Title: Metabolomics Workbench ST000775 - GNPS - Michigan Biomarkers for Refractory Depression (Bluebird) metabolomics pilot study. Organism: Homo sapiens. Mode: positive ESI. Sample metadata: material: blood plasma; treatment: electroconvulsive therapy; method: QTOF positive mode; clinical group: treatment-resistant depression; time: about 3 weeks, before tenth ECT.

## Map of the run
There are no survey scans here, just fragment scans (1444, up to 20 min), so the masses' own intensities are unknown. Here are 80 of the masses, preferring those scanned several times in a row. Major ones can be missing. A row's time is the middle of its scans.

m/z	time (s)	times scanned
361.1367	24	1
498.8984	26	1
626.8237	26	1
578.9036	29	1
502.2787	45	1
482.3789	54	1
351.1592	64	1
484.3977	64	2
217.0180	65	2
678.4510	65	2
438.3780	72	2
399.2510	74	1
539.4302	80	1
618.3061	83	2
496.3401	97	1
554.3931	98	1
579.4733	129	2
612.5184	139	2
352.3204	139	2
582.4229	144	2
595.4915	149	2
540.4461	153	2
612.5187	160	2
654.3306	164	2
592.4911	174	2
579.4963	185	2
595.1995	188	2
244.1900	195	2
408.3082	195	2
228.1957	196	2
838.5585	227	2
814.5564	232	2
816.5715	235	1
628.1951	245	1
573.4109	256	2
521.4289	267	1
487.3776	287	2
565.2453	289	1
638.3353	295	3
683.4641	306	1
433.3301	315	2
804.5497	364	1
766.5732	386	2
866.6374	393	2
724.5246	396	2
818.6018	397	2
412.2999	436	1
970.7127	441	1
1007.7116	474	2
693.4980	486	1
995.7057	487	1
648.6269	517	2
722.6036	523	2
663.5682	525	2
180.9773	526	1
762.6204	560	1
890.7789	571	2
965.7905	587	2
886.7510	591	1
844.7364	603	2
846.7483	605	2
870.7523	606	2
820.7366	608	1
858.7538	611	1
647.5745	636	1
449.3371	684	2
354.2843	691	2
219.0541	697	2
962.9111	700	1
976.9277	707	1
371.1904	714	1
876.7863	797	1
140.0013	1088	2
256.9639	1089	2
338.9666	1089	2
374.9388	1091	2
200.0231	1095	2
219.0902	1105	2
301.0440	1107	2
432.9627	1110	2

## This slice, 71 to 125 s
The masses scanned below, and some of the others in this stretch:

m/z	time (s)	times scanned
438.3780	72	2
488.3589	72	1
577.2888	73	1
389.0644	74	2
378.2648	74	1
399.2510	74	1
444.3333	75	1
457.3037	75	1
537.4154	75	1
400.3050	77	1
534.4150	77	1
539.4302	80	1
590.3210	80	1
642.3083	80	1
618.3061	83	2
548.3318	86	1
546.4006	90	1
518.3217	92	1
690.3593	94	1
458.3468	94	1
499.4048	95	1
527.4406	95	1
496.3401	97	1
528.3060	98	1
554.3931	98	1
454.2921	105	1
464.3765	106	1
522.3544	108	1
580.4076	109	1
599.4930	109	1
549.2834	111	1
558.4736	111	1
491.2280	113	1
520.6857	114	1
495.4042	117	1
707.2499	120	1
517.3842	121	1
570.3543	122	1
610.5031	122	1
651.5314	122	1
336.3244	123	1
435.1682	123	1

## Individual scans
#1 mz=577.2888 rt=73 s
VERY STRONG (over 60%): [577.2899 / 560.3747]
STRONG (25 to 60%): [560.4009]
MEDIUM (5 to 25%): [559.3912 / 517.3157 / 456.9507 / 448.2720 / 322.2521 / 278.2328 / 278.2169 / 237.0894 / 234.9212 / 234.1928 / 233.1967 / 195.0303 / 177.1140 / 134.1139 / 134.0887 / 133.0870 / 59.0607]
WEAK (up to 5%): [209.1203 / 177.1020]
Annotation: Fragments with one fitting formula: 133.0870 C6H13O3+, 59.0607 C2H7N2+. Often a marker: 133.0870 (polyethylene glycol unit); isomers are possible. Formula: undetermined. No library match.

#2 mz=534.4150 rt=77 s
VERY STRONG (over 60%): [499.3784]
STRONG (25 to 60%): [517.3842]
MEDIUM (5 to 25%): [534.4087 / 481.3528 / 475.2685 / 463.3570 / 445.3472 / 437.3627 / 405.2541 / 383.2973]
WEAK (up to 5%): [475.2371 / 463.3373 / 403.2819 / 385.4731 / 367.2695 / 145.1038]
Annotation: Best ion formula, uncertain: C32H56NO5+. Estimated probability 0.80.
Fragment ions: 437.3627 C27H49O4+ (loss of C5H7NO); 445.3472 C32H45O+; 463.3570 C32H47O2+; 499.3784 C32H51O4+ (loss of H2O + NH3)

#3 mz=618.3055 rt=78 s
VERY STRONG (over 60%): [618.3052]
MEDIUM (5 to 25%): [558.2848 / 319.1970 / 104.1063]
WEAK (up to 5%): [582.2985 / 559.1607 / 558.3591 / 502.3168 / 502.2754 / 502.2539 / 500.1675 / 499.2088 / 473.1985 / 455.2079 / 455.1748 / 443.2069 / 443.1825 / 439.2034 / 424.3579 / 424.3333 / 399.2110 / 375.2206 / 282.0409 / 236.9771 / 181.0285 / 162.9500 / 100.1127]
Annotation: Losses from the precursor: C2H4O2 to 558.2848. Fragments with one fitting formula: 104.1063 C5H14NO+. Often a marker: 104.1063 (choline); isomers are possible. Formula: undetermined. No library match.

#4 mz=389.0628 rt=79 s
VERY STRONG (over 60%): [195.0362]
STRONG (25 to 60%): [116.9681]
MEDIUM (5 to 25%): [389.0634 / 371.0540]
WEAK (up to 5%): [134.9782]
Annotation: The ion at 195.0362 would be the monomer if this is a proton-bound dimer. Losses from the precursor: H2O to 371.0540. Formula: undetermined. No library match.

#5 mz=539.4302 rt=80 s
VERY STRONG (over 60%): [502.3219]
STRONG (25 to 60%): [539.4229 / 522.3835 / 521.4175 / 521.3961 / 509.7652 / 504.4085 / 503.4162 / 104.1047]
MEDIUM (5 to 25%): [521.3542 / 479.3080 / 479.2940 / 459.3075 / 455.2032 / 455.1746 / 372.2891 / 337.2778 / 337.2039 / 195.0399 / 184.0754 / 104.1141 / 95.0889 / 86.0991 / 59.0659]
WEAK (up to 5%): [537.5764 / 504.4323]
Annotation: Best ion formula, uncertain: C32H59O6+.

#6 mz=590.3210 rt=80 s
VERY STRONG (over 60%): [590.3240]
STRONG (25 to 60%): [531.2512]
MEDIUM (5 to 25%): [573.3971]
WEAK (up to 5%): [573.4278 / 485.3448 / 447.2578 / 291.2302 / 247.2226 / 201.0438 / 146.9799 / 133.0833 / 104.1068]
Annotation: Probably LPC 22:6, C30H50NO7P, as [M+Na]+. Estimated probability 0.72.
Fragment ions: 104.1068 C5H14NO+; 291.2302 C17H32NaO2+; 531.2512 C27H41NaO7P+ (loss of C3H9N); 590.3240 precursor

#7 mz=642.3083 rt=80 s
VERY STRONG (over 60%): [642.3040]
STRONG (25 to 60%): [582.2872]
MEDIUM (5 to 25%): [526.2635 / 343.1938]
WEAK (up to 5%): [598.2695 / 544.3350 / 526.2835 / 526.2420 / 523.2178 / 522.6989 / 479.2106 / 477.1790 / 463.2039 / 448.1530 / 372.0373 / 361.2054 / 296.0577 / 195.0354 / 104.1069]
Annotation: Losses from the precursor: C2H4O2 to 582.2872. Fragments with one fitting formula: 104.1069 C5H14NO+. Formula: undetermined. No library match.

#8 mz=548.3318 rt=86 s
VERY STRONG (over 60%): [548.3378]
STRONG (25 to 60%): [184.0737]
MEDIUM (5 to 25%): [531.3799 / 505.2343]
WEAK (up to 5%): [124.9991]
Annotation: Best ion formula, uncertain: C27H51NO8P+. Estimated probability 0.82.
Fragment ions: 184.0737 C5H15NO4P+; 548.3378 precursor

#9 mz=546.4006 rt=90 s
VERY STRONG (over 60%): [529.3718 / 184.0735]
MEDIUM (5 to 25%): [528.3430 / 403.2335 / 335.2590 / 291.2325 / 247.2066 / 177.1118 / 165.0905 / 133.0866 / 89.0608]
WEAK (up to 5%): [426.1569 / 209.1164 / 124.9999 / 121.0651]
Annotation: Fragments with one fitting formula: 89.0608 C4H9O2+. Formula: undetermined. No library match.

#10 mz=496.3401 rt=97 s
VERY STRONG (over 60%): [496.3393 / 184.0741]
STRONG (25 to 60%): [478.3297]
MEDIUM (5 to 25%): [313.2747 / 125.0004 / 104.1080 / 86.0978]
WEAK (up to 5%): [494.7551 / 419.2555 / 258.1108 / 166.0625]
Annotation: [M+H]+ of LPC 16:0, C24H50NO7P (rule-based lipid annotation). Branching and the place of the chain on the backbone are not determined.
Fragment ions: 86.0978 C5H12N+; 104.1080 C5H14NO+; 125.0004 C2H6O4P+; 184.0741 C5H15NO4P+; 258.1108 C8H21NO6P+; 313.2747 C19H37O3+ (loss of C5H14NO4P); 478.3297 C24H49NO6P+ (loss of H2O); 496.3393 precursor

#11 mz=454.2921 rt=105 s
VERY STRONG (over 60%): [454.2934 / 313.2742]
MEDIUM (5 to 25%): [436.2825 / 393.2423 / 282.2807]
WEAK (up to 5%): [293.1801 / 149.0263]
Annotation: Lipid: LPE 16:0 (C21H44NO7P, [M+H]+).
Fragment ions: 282.2807 C18H36NO+ (loss of C3H9O6P); 313.2742 C19H37O3+ (loss of C2H8NO4P); 393.2423 C19H38O6P+ (loss of C2H7NO); 436.2825 C21H43NO6P+ (loss of H2O); 454.2934 precursor

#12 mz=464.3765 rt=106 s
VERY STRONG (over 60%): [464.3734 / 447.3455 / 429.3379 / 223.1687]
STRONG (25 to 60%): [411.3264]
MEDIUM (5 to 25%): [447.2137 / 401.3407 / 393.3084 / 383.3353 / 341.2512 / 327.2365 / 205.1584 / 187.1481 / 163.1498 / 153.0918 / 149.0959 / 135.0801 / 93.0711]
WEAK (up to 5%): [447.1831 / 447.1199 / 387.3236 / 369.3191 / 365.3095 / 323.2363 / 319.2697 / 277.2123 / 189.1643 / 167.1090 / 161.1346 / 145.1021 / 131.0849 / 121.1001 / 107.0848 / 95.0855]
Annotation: Likely formula C28H46O4 ([M+NH4]+, ion C28H50NO4+). Estimated probability 0.77.
Fragment ions: 93.0711 C7H9+; 107.0848 C8H11+; 131.0849 C10H11+; 135.0801 C9H11O+; 145.1021 C11H13+; 149.0959 C10H13O+; 153.0918 C9H13O2+; 187.1481 C14H19+; 205.1584 C14H21O+; 223.1687 C14H23O2+; 401.3407 C27H45O2+ (loss of CH5NO2); 411.3264 C28H43O2+ (loss of 2 H2O + NH3); 429.3379 C28H45O3+ (loss of H2O + NH3); 447.3455 C28H47O4+ (loss of NH3); 464.3734 precursor

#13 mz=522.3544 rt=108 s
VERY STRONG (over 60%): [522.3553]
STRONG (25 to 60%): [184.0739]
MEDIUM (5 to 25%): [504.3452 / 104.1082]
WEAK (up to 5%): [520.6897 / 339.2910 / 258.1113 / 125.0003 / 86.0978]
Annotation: Level 3: LPC 18:1 | C26H52NO7P | [M+H]+.
Fragment ions: 86.0978 C5H12N+; 104.1082 C5H14NO+; 125.0003 C2H6O4P+; 184.0739 C5H15NO4P+; 339.2910 C21H39O3+ (loss of C5H14NO4P); 504.3452 C26H51NO6P+ (loss of H2O); 522.3553 precursor

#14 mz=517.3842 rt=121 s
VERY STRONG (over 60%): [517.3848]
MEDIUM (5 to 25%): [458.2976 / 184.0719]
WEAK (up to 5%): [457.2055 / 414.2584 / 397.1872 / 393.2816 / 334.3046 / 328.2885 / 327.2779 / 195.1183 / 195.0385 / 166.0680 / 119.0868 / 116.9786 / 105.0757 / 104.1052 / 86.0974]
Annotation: Fragments with one fitting formula: 119.0868 C9H11+, 86.0974 C5H12N+. Formula: undetermined. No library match.

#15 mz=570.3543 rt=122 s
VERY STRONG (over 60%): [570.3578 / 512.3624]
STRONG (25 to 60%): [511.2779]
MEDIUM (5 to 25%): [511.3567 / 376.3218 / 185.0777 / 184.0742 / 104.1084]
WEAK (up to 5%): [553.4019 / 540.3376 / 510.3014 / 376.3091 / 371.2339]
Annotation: A weak lead: LPC 20:2, C28H54NO7P, [M+Na]+. Estimated probability 0.53.
Fragment ions: 104.1084 C5H14NO+; 185.0777 C7H14NaO4+; 511.2779 C25H45NaO7P+ (loss of C3H9N); 511.3567 C27H53NaO5P+ (loss of CHNO2); 570.3578 precursor

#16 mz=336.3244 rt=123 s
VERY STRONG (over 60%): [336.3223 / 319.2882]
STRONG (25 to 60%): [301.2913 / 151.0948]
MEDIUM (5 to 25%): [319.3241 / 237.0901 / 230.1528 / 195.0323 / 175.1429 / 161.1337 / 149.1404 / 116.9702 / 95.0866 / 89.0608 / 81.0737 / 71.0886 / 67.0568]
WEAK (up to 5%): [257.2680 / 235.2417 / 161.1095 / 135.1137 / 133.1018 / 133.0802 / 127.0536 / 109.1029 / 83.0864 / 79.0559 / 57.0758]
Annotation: Fragments with one fitting formula: 95.0866 C7H11+, 89.0608 C4H9O2+. Often a marker: 89.0608 (polyethylene glycol unit); isomers are possible. Formula: undetermined. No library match.

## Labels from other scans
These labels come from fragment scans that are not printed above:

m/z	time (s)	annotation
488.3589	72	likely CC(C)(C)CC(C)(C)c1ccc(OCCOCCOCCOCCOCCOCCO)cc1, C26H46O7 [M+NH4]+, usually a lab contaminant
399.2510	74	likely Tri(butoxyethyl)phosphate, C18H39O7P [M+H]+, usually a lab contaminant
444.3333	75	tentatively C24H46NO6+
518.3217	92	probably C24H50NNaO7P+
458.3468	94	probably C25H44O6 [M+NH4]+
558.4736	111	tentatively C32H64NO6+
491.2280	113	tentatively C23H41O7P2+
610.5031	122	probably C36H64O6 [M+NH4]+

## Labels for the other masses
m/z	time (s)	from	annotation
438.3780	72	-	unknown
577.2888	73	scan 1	unknown
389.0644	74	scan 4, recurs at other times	unknown (perhaps background, or a peak's tail)
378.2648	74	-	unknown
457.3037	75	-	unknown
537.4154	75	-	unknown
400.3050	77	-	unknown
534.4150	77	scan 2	tentatively C32H56NO5+
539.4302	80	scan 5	tentatively C32H59O6+
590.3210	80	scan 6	likely LPC 22:6, C30H50NO7P [M+Na]+
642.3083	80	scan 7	unknown
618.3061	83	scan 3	unknown
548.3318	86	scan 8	tentatively C27H51NO8P+
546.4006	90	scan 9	unknown
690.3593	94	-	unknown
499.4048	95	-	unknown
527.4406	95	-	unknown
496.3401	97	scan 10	LPC 16:0, C24H50NO7P [M+H]+
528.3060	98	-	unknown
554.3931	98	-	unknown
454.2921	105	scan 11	LPE 16:0, C21H44NO7P [M+H]+
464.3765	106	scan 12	probably C28H46O4 [M+NH4]+
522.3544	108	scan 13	LPC 18:1, C26H52NO7P [M+H]+
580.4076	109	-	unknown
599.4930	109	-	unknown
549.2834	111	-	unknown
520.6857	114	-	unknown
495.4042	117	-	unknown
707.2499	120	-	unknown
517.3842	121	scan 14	unknown
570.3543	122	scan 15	tentatively LPC 20:2, C28H54NO7P [M+Na]+
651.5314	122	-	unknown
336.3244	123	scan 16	unknown
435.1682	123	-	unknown